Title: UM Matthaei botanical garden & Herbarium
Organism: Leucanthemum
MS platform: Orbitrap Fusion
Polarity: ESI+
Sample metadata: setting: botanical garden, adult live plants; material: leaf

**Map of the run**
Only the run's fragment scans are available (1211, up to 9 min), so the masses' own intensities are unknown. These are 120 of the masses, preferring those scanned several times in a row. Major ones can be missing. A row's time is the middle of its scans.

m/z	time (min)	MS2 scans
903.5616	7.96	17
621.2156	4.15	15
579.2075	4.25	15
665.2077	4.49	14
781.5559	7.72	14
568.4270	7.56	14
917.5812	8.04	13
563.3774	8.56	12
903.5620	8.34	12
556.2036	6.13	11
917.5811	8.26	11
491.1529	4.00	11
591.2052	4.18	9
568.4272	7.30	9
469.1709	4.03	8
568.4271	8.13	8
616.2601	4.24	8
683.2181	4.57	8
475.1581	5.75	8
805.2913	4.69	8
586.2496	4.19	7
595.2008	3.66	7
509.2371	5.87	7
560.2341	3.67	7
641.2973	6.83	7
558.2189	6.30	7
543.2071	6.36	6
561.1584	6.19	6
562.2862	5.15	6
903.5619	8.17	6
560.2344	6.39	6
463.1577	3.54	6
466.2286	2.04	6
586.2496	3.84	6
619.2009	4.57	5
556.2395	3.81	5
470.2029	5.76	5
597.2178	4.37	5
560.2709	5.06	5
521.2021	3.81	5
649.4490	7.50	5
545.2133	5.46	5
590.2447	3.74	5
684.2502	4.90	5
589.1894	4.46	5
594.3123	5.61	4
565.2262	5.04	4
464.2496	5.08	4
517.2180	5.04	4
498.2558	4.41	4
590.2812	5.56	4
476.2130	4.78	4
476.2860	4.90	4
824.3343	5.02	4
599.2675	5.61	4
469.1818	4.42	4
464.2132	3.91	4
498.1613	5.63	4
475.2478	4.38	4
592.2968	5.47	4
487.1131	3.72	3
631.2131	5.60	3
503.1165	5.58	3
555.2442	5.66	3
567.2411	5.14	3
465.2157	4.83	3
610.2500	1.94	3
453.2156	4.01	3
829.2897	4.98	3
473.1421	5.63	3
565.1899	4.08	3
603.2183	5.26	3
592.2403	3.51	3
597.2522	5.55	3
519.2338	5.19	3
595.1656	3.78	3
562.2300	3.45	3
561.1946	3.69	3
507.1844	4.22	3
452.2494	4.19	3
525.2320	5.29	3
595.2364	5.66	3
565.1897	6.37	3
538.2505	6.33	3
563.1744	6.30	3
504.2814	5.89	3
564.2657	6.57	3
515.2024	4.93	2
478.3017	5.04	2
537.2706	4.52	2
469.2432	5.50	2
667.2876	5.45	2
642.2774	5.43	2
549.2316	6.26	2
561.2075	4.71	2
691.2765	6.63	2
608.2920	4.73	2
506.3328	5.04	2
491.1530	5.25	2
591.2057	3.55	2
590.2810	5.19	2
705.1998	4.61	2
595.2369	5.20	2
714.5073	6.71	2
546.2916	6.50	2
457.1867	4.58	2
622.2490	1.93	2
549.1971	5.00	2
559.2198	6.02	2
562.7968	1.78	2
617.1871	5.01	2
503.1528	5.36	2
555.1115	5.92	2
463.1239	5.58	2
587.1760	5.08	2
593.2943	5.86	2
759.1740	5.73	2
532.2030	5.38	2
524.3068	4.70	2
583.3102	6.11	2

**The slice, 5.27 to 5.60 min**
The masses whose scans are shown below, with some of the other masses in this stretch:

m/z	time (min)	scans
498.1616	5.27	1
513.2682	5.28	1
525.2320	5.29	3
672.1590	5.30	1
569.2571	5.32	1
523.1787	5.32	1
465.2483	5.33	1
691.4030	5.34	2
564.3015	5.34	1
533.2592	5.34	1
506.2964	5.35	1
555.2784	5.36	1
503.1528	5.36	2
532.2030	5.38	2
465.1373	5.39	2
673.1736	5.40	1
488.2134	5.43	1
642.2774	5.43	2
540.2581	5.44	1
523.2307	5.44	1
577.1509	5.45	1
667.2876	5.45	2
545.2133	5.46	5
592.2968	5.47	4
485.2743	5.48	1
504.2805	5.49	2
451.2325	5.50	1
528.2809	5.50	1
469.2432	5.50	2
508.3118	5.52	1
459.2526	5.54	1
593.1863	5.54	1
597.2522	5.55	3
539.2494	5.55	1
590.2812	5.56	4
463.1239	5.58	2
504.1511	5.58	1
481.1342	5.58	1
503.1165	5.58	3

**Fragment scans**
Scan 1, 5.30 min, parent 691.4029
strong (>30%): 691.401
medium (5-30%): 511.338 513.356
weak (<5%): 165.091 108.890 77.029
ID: Ion formula C36H60NaO11+; adduct and structure open.
Assigned peaks:
  165.091 = C10H13O2+
  511.338 = C30H48NaO5+ (loss of C6H12O6)
  691.401 = C36H60NaO11+ (precursor)

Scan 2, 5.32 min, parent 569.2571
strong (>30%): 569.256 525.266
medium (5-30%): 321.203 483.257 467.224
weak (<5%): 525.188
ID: Tentative composition C26H42NaO12+.
Assigned peaks:
  321.203 = C17H30NaO4+
  467.224 = C22H36NaO9+ (loss of C4H6O3)
  483.257 = C23H40NaO9+ (loss of C3H2O3)
  525.266 = C25H42NaO10+ (loss of CO2)
  569.256 = C26H42NaO12+ (precursor)

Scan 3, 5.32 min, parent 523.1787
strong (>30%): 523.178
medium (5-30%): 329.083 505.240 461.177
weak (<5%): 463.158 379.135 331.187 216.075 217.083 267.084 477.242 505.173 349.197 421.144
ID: C23H32NaO12+; most likely C23H32O12 as [M+Na]+. No structure assigned.
Assigned peaks:
  216.075 = C11H13NaO3+•
  217.083 = C11H14NaO3+
  267.084 = C11H16NaO6+
  329.083 = C12H18NaO9+ (loss of C11H14O3)
  331.187 = C18H28NaO4+ (loss of C5H4O8)
  379.135 = C17H24NaO8+ (loss of C6H8O4)
  461.177 = C22H30NaO9+ (loss of CH2O3)
  463.158 = C21H28NaO10+ (loss of C2H4O2)
  523.178 = C23H32NaO12+ (precursor)
Possible structures for C23H32O12 [M+Na]+ (probability):
  CC=Cc1cc(OC)c(OC2OC(COC(=O)CC(C)(O)CC(=O)O)C(O)C(O)C2O)c(OC)c1 (in silico): 0.17
  none of these: 0.83

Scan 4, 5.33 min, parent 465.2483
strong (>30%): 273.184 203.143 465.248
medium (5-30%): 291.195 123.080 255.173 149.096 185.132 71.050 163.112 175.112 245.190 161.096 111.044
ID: Ion formula C25H37O8+; adduct and structure open.
Assigned peaks:
  71.050 = C4H7O+
  111.044 = C6H7O2+
  123.080 = C8H11O+
  149.096 = C10H13O+
  161.096 = C11H13O+
  163.112 = C11H15O+
  175.112 = C12H15O+
  185.132 = C14H17+
  203.143 = C14H19O+
  245.190 = C17H25O+
  255.173 = C18H23O+
  273.184 = C18H25O2+ (loss of C7H12O6)
  291.195 = C18H27O3+ (loss of C7H10O5)
  465.248 = C25H37O8+ (precursor)

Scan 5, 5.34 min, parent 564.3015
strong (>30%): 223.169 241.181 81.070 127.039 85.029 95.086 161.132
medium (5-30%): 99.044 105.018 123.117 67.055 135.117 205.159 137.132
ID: C26H46NO12+; most likely C26H42O12 as [M+NH4]+. No structure assigned.
Assigned peaks:
  67.055 = C5H7+
  81.070 = C6H9+
  85.029 = C4H5O2+
  95.086 = C7H11+
  99.044 = C5H7O2+
  105.018 = C3H5O4+
  123.117 = C9H15+
  127.039 = C6H7O3+
  135.117 = C10H15+
  137.132 = C10H17+
  161.132 = C12H17+
  205.159 = C14H21O+
  223.169 = C14H23O2+
  241.181 = C14H25O3+

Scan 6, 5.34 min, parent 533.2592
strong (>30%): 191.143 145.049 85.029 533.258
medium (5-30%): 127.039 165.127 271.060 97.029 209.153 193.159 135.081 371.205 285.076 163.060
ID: Ion formula C25H41O12+; adduct and structure open.
Assigned peaks:
  85.029 = C4H5O2+
  97.029 = C5H5O2+
  127.039 = C6H7O3+
  135.081 = C9H11O+
  145.049 = C6H9O4+
  163.060 = C6H11O5+
  165.127 = C11H17O+
  191.143 = C13H19O+
  193.159 = C13H21O+
  209.153 = C13H21O2+
  271.060 = C15H11O5+
  285.076 = C16H13O5+
  371.205 = C19H31O7+ (loss of C6H10O5)
  533.258 = C25H41O12+ (precursor)

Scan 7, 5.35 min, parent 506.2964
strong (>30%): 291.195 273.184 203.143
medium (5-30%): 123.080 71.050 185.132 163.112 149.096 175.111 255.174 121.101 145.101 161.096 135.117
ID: Tentative composition C24H44NO10+. This scan alone may not settle the call.
Assigned peaks:
  71.050 = C4H7O+
  121.101 = C9H13+
  123.080 = C8H11O+
  135.117 = C10H15+
  145.101 = C11H13+
  149.096 = C10H13O+
  161.096 = C11H13O+
  163.112 = C11H15O+
  175.111 = C12H15O+
  185.132 = C14H17+
  203.143 = C14H19O+
  255.174 = C18H23O+
  273.184 = C18H25O2+

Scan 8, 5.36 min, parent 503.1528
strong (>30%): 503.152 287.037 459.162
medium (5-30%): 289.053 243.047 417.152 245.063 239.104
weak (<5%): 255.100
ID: C23H28NaO11+; most likely C23H28O11 as [M+Na]+. No structure assigned.
Assigned peaks:
  239.104 = C14H16NaO2+
  243.047 = C8H12NaO7+
  245.063 = C8H14NaO7+
  255.100 = C14H16NaO3+
  287.037 = C9H12NaO9+
  289.053 = C9H14NaO9+
  417.152 = C20H26NaO8+ (loss of C3H2O3)
  459.162 = C22H28NaO9+ (loss of CO2)
  503.152 = C23H28NaO11+ (precursor)

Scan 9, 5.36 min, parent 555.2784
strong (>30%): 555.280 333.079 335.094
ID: C26H44NaO11+; most likely C26H44O11 as [M+Na]+. No structure assigned.
Assigned peaks:
  333.079 = C11H18NaO10+
  335.094 = C11H20NaO10+
  555.280 = C26H44NaO11+ (precursor)

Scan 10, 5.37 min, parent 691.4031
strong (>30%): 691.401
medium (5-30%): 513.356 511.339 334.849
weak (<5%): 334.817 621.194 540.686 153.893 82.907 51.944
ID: Tentative composition C36H60NaO11+.
Assigned peaks:
  511.339 = C30H48NaO5+ (loss of C6H12O6)
  691.401 = C36H60NaO11+ (precursor)

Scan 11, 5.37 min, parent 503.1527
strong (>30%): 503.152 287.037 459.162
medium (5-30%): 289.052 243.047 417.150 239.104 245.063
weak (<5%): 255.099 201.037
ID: C23H28NaO11+; most likely C23H28O11 as [M+Na]+. No structure assigned.
Assigned peaks:
  201.037 = C6H10NaO6+
  239.104 = C14H16NaO2+
  243.047 = C8H12NaO7+
  245.063 = C8H14NaO7+
  255.099 = C14H16NaO3+
  287.037 = C9H12NaO9+
  289.052 = C9H14NaO9+
  459.162 = C22H28NaO9+ (loss of CO2)
  503.152 = C23H28NaO11+ (precursor)

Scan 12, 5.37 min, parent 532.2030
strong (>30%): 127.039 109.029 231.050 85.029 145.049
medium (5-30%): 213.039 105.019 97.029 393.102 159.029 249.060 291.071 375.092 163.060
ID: C23H34NO13+; most likely C23H30O13 as [M+NH4]+. No structure assigned.
Assigned peaks:
  85.029 = C4H5O2+
  97.029 = C5H5O2+
  105.019 = C3H5O4+
  109.029 = C6H5O2+
  127.039 = C6H7O3+
  145.049 = C6H9O4+
  159.029 = C6H7O5+
  163.060 = C6H11O5+
  213.039 = C9H9O6+
  231.050 = C9H11O7+
  249.060 = C9H13O8+
  291.071 = C11H15O9+
  375.092 = C15H19O11+ (loss of C8H15NO2)
  393.102 = C15H21O12+ (loss of C8H13NO)

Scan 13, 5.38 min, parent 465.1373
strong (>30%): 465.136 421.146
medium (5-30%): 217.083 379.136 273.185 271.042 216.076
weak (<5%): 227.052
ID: C20H26NaO11+; most likely C20H26O11 as [M+Na]+. No structure assigned.
Assigned peaks:
  216.076 = C11H13NaO3+•
  217.083 = C11H14NaO3+
  227.052 = C8H12NaO6+
  271.042 = C9H12NaO8+ (loss of C11H14O3)
  379.136 = C17H24NaO8+ (loss of C3H2O3)
  421.146 = C19H26NaO9+ (loss of CO2)
  465.136 = C20H26NaO11+ (precursor)
Possible structures for C20H26O11 [M+Na]+ (probability):
  CC=Cc1cc(OC)c(OC2OC(COC(=O)CC(=O)O)C(O)C(O)C2O)c(OC)c1 (in silico): 0.18
  none of these: 0.82

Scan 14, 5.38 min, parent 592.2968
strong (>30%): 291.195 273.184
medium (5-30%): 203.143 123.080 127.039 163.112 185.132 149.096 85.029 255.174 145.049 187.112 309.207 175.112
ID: C27H46NO13+; most likely C27H42O13 as [M+NH4]+. No structure assigned.
Assigned peaks:
  85.029 = C4H5O2+
  123.080 = C8H11O+
  127.039 = C6H7O3+
  145.049 = C6H9O4+
  149.096 = C10H13O+
  163.112 = C11H15O+
  175.112 = C12H15O+
  185.132 = C14H17+
  187.112 = C13H15O+
  203.143 = C14H19O+
  255.174 = C18H23O+
  273.184 = C18H25O2+
  291.195 = C18H27O3+
  309.207 = C18H29O4+

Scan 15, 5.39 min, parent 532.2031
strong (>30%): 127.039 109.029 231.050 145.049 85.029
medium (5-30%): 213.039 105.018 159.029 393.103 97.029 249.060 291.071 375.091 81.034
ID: C23H34NO13+; most likely C23H30O13 as [M+NH4]+. No structure assigned.
Assigned peaks:
  81.034 = C5H5O+
  85.029 = C4H5O2+
  97.029 = C5H5O2+
  105.018 = C3H5O4+
  109.029 = C6H5O2+
  127.039 = C6H7O3+
  145.049 = C6H9O4+
  159.029 = C6H7O5+
  213.039 = C9H9O6+
  231.050 = C9H11O7+
  249.060 = C9H13O8+
  291.071 = C11H15O9+
  375.091 = C15H19O11+ (loss of C8H15NO2)
  393.103 = C15H21O12+ (loss of C8H13NO)

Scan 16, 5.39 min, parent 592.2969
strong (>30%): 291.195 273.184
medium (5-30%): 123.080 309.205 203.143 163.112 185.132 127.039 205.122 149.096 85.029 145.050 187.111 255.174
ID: C27H46NO13+; most likely C27H42O13 as [M+NH4]+. No structure assigned.
Assigned peaks:
  85.029 = C4H5O2+
  123.080 = C8H11O+
  127.039 = C6H7O3+
  145.050 = C6H9O4+
  149.096 = C10H13O+
  163.112 = C11H15O+
  185.132 = C14H17+
  187.111 = C13H15O+
  203.143 = C14H19O+
  205.122 = C13H17O2+
  255.174 = C18H23O+
  273.184 = C18H25O2+
  291.195 = C18H27O3+
  309.205 = C18H29O4+

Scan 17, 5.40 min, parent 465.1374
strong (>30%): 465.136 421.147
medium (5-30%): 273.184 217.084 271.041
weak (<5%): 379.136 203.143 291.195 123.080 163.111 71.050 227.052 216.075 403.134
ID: C20H26NaO11+; most likely C20H26O11 as [M+Na]+. No structure assigned.
Assigned peaks:
  71.050 = C4H7O+
  123.080 = C8H11O+
  163.111 = C11H15O+
  203.143 = C14H19O+
  217.084 = C11H14NaO3+
  227.052 = C8H12NaO6+
  379.136 = C17H24NaO8+ (loss of C3H2O3)
  421.147 = C19H26NaO9+ (loss of CO2)
  465.136 = C20H26NaO11+ (precursor)
Possible structures for C20H26O11 [M+Na]+ (probability):
  CC=Cc1cc(OC)c(OC2OC(COC(=O)CC(=O)O)C(O)C(O)C2O)c(OC)c1 (in silico): 0.18
  none of these: 0.82

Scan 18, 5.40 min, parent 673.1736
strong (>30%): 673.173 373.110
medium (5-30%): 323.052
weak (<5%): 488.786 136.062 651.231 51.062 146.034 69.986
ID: Tentative composition C30H34NaO16+.
Assigned peaks:
  323.052 = C16H12NaO6+
  373.110 = C14H22NaO10+
  673.173 = C30H34NaO16+ (precursor)
Possible structures for C30H34O16 [M+Na]+ (probability):
  COc1ccc(-c2oc3cc(O)cc(O)c3c(=O)c2OC2OC(CO)C(OC3OC(C)C(O)C(OC(C)=O)C3O)C(O)C2O)cc1: 0.20
  none of these: 0.80

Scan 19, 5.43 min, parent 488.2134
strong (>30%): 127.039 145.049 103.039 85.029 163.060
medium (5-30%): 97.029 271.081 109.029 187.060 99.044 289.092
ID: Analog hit: 2-(hydroxymethyl)-6-[[3,4,5-trihydroxy-6-(4-prop-2-enylphenoxy)oxan-2-yl]methoxy]oxane-3,4,5-triol | C=CCc1ccc(OC2OC(COC3OC(CO)C(O)C(O)C3O)C(O)C(O)C2O)cc1 | [M+NH4]+ | delta +12.0000 | +C. (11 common, 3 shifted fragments) Likely C22H30O11, observed as [M+NH4]+. Treat the relationship as a lead only.
Assigned peaks:
  85.029 = C4H5O2+
  97.029 = C5H5O2+
  99.044 = C5H7O2+
  103.039 = C4H7O3+
  109.029 = C6H5O2+
  127.039 = C6H7O3+
  145.049 = C6H9O4+
  163.060 = C6H11O5+
  271.081 = C12H15O7+
  289.092 = C12H17O8+ (loss of C10H17NO3)

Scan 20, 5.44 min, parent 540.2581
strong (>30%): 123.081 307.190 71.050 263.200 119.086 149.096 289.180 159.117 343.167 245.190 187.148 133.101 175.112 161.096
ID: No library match. Tentative formulas, best first: C30H38NO8+ 0.50; C23H43NO11P+ 0.16. Fragments with one fitting formula: 159.117 C12H15+, 133.101 C10H13+, 123.081 C8H11O+, 119.086 C9H11+, 71.050 C4H7O+.

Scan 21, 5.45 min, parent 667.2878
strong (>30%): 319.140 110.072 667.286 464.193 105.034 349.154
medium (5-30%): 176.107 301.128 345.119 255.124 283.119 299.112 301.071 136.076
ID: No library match. No formula scored well.

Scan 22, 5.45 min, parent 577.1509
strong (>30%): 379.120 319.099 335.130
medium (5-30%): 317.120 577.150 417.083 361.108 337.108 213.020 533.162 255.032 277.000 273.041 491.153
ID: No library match. Tentative formulas, best first: C22H29N2O16+ 0.38. Neutral losses: CO2 to 533.162.

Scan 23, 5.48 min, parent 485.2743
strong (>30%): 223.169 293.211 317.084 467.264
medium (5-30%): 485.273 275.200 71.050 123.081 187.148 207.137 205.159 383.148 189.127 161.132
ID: Tentative composition C25H41O9+.
Assigned peaks:
  71.050 = C4H7O+
  123.081 = C8H11O+
  161.132 = C12H17+
  187.148 = C14H19+
  189.127 = C13H17O+
  205.159 = C14H21O+
  207.137 = C13H19O2+
  223.169 = C14H23O2+
  275.200 = C18H27O2+
  293.211 = C18H29O3+ (loss of C7H12O6)
  467.264 = C25H39O8+ (loss of H2O)
  485.273 = C25H41O9+ (precursor)

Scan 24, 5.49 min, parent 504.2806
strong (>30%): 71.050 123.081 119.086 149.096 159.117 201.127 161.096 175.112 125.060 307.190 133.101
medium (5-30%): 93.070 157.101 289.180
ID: C24H42NO10+; most likely C24H38O10 as [M+NH4]+. No structure assigned.
Assigned peaks:
  71.050 = C4H7O+
  93.070 = C7H9+
  119.086 = C9H11+
  123.081 = C8H11O+
  125.060 = C7H9O2+
  133.101 = C10H13+
  149.096 = C10H13O+
  157.101 = C12H13+
  159.117 = C12H15+
  161.096 = C11H13O+
  175.112 = C12H15O+
  201.127 = C14H17O+
  307.190 = C18H27O4+ (loss of C6H15NO6)

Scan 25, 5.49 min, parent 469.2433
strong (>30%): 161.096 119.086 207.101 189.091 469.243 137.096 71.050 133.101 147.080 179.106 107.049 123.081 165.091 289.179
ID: Tentative composition C24H37O9+.
Assigned peaks:
  71.050 = C4H7O+
  107.049 = C7H7O+
  119.086 = C9H11+
  123.081 = C8H11O+
  133.101 = C10H13+
  137.096 = C9H13O+
  147.080 = C10H11O+
  161.096 = C11H13O+
  165.091 = C10H13O2+
  179.106 = C11H15O2+
  189.091 = C12H13O2+
  207.101 = C12H15O3+
  289.179 = C18H25O3+ (loss of C6H12O6)
  469.243 = C24H37O9+ (precursor)

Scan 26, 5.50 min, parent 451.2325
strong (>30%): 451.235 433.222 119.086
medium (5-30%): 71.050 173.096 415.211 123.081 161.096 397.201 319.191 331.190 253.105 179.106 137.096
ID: Ion formula C24H35O8+; adduct and structure open.
Assigned peaks:
  71.050 = C4H7O+
  119.086 = C9H11+
  123.081 = C8H11O+
  137.096 = C9H13O+
  161.096 = C11H13O+
  173.096 = C12H13O+
  179.106 = C11H15O2+
  319.191 = C19H27O4+ (loss of C5H8O4)
  331.190 = C20H27O4+ (loss of C4H8O4)
  397.201 = C24H29O5+ (loss of 3 H2O)
  415.211 = C24H31O6+ (loss of 2 H2O)
  433.222 = C24H33O7+ (loss of H2O)
  451.235 = C24H35O8+ (precursor)

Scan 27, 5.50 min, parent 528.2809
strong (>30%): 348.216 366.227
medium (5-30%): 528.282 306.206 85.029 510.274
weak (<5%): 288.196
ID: C26H42NO10+; most likely C26H41NO10 as [M+H]+. No structure assigned.
Assigned peaks:
  85.029 = C4H5O2+
  288.196 = C18H26NO2+
  306.206 = C18H28NO3+
  348.216 = C20H30NO4+ (loss of C6H12O6)
  366.227 = C20H32NO5+ (loss of C6H10O5)
  528.282 = C26H42NO10+ (precursor)

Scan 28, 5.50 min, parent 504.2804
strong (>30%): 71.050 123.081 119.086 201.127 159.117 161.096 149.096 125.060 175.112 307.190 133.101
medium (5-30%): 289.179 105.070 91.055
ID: C24H42NO10+; most likely C24H38O10 as [M+NH4]+. No structure assigned.
Assigned peaks:
  71.050 = C4H7O+
  91.055 = C7H7+
  105.070 = C8H9+
  119.086 = C9H11+
  123.081 = C8H11O+
  125.060 = C7H9O2+
  133.101 = C10H13+
  149.096 = C10H13O+
  159.117 = C12H15+
  161.096 = C11H13O+
  175.112 = C12H15O+
  201.127 = C14H17O+
  307.190 = C18H27O4+ (loss of C6H15NO6)

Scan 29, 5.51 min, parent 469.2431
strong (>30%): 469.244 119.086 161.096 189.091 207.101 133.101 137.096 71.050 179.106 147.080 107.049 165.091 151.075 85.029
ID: Tentative composition C24H37O9+.
Assigned peaks:
  71.050 = C4H7O+
  85.029 = C4H5O2+
  107.049 = C7H7O+
  119.086 = C9H11+
  133.101 = C10H13+
  137.096 = C9H13O+
  147.080 = C10H11O+
  151.075 = C9H11O2+
  161.096 = C11H13O+
  165.091 = C10H13O2+
  179.106 = C11H15O2+
  189.091 = C12H13O2+
  207.101 = C12H15O3+
  469.244 = C24H37O9+ (precursor)

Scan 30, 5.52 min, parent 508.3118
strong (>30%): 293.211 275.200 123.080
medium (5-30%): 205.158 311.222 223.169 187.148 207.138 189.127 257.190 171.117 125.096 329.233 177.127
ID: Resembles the [M+NH4]+ spectrum of Atractyloside A (CC(C)(OC1OC(CO)C(O)C(O)C1O)C1CCC(O)(CO)C2CC(=O)C(C)(O)C2C1, m/z 466.2647); the precursor differs by +C3H6. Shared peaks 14, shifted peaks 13. That gives C24H42O10 ([M+NH4]+). The link is tentative.
Assigned peaks:
  123.080 = C8H11O+
  171.117 = C13H15+
  177.127 = C12H17O+
  187.148 = C14H19+
  189.127 = C13H17O+
  205.158 = C14H21O+
  223.169 = C14H23O2+
  257.190 = C18H25O+
  275.200 = C18H27O2+
  311.222 = C18H31O4+ (loss of C6H15NO6)

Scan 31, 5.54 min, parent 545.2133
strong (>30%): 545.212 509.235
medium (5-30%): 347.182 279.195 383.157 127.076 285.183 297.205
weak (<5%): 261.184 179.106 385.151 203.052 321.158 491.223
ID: Tentative composition C24H39ClNaO10+.
Assigned peaks:
  127.076 = C7H11O2+
  179.106 = C11H15O2+
  203.052 = C6H12NaO6+
  261.184 = C17H25O2+
  279.195 = C17H27O3+
  285.183 = C17H26NaO2+
  321.158 = C17H27ClNaO2+
  347.182 = C18H28NaO5+ (loss of C6H11ClO5)
  385.151 = C18H25O9+
  509.235 = C24H38NaO10+ (loss of HCl)
  545.212 = C24H39ClNaO10+ (precursor)

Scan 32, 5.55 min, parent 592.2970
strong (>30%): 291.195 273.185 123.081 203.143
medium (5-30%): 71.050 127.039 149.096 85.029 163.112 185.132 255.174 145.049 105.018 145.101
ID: C27H46NO13+; most likely C27H42O13 as [M+NH4]+. No structure assigned.
Assigned peaks:
  71.050 = C4H7O+
  85.029 = C4H5O2+
  105.018 = C3H5O4+
  123.081 = C8H11O+
  127.039 = C6H7O3+
  145.049 = C6H9O4+
  145.101 = C11H13+
  149.096 = C10H13O+
  163.112 = C11H15O+
  185.132 = C14H17+
  203.143 = C14H19O+
  255.174 = C18H23O+
  273.185 = C18H25O2+
  291.195 = C18H27O3+

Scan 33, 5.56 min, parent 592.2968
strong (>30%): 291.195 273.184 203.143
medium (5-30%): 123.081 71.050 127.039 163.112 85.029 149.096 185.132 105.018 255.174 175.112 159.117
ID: C27H46NO13+; most likely C27H42O13 as [M+NH4]+. No structure assigned.
Assigned peaks:
  71.050 = C4H7O+
  85.029 = C4H5O2+
  105.018 = C3H5O4+
  123.081 = C8H11O+
  127.039 = C6H7O3+
  149.096 = C10H13O+
  159.117 = C12H15+
  163.112 = C11H15O+
  175.112 = C12H15O+
  185.132 = C14H17+
  203.143 = C14H19O+
  255.174 = C18H23O+
  273.184 = C18H25O2+
  291.195 = C18H27O3+

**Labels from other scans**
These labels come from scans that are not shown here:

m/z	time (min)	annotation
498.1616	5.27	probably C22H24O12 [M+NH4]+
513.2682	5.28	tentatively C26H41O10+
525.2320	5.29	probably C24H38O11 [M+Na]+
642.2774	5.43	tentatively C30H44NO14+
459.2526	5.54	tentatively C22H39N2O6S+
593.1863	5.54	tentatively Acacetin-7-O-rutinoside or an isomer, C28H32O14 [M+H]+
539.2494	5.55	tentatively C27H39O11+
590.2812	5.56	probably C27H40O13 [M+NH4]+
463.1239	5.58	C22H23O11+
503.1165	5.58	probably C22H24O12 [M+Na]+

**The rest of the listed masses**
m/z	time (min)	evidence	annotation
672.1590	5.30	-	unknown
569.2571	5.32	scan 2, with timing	probably [M+Na]+ of the molecule that gives 564.3015 (C26H42O12)
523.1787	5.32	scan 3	probably C23H32O12 [M+Na]+
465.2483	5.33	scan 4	C25H37O8+
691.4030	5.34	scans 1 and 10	C36H60NaO11+
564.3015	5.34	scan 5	probably C26H42O12 [M+NH4]+
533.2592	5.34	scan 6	C25H41O12+
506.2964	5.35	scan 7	tentatively C24H44NO10+
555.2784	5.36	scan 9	probably C26H44O11 [M+Na]+
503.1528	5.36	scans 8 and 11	probably C23H28O11 [M+Na]+
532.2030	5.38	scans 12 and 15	probably C23H30O13 [M+NH4]+
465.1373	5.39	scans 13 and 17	probably C20H26O11 [M+Na]+
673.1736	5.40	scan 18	tentatively C30H34NaO16+
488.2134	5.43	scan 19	probably C22H30O11 [M+NH4]+
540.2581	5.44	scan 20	unknown
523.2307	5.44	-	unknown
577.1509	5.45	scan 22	unknown
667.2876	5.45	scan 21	unknown
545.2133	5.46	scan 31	tentatively C24H39ClNaO10+
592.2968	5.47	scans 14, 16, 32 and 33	probably C27H42O13 [M+NH4]+
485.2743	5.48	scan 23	tentatively C25H41O9+
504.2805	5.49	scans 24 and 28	probably C24H38O10 [M+NH4]+
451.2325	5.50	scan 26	C24H35O8+
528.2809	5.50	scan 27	probably C26H41NO10 [M+H]+
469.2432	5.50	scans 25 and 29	tentatively C24H37O9+
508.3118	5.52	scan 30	probably C24H42O10 [M+NH4]+
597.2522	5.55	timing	probably [M+Na]+ of the molecule that gives 592.2968 (C27H42O13)
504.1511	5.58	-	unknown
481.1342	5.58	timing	probably [M+H]+ of the molecule that gives 503.1165 (C22H24O12)

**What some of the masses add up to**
- At 5.34 min, 2 masses probably come from one molecule, C26H42O12: 564.3015 [M+NH4]+ and 569.2571 [M+Na]+.
- At 5.47 min, 2 masses probably come from one molecule, C27H42O13: 592.2968 [M+NH4]+ and 597.2522 [M+Na]+.
- At 5.58 min, 2 masses probably come from one molecule, C22H24O12: 503.1165 [M+Na]+ and 481.1342 [M+H]+.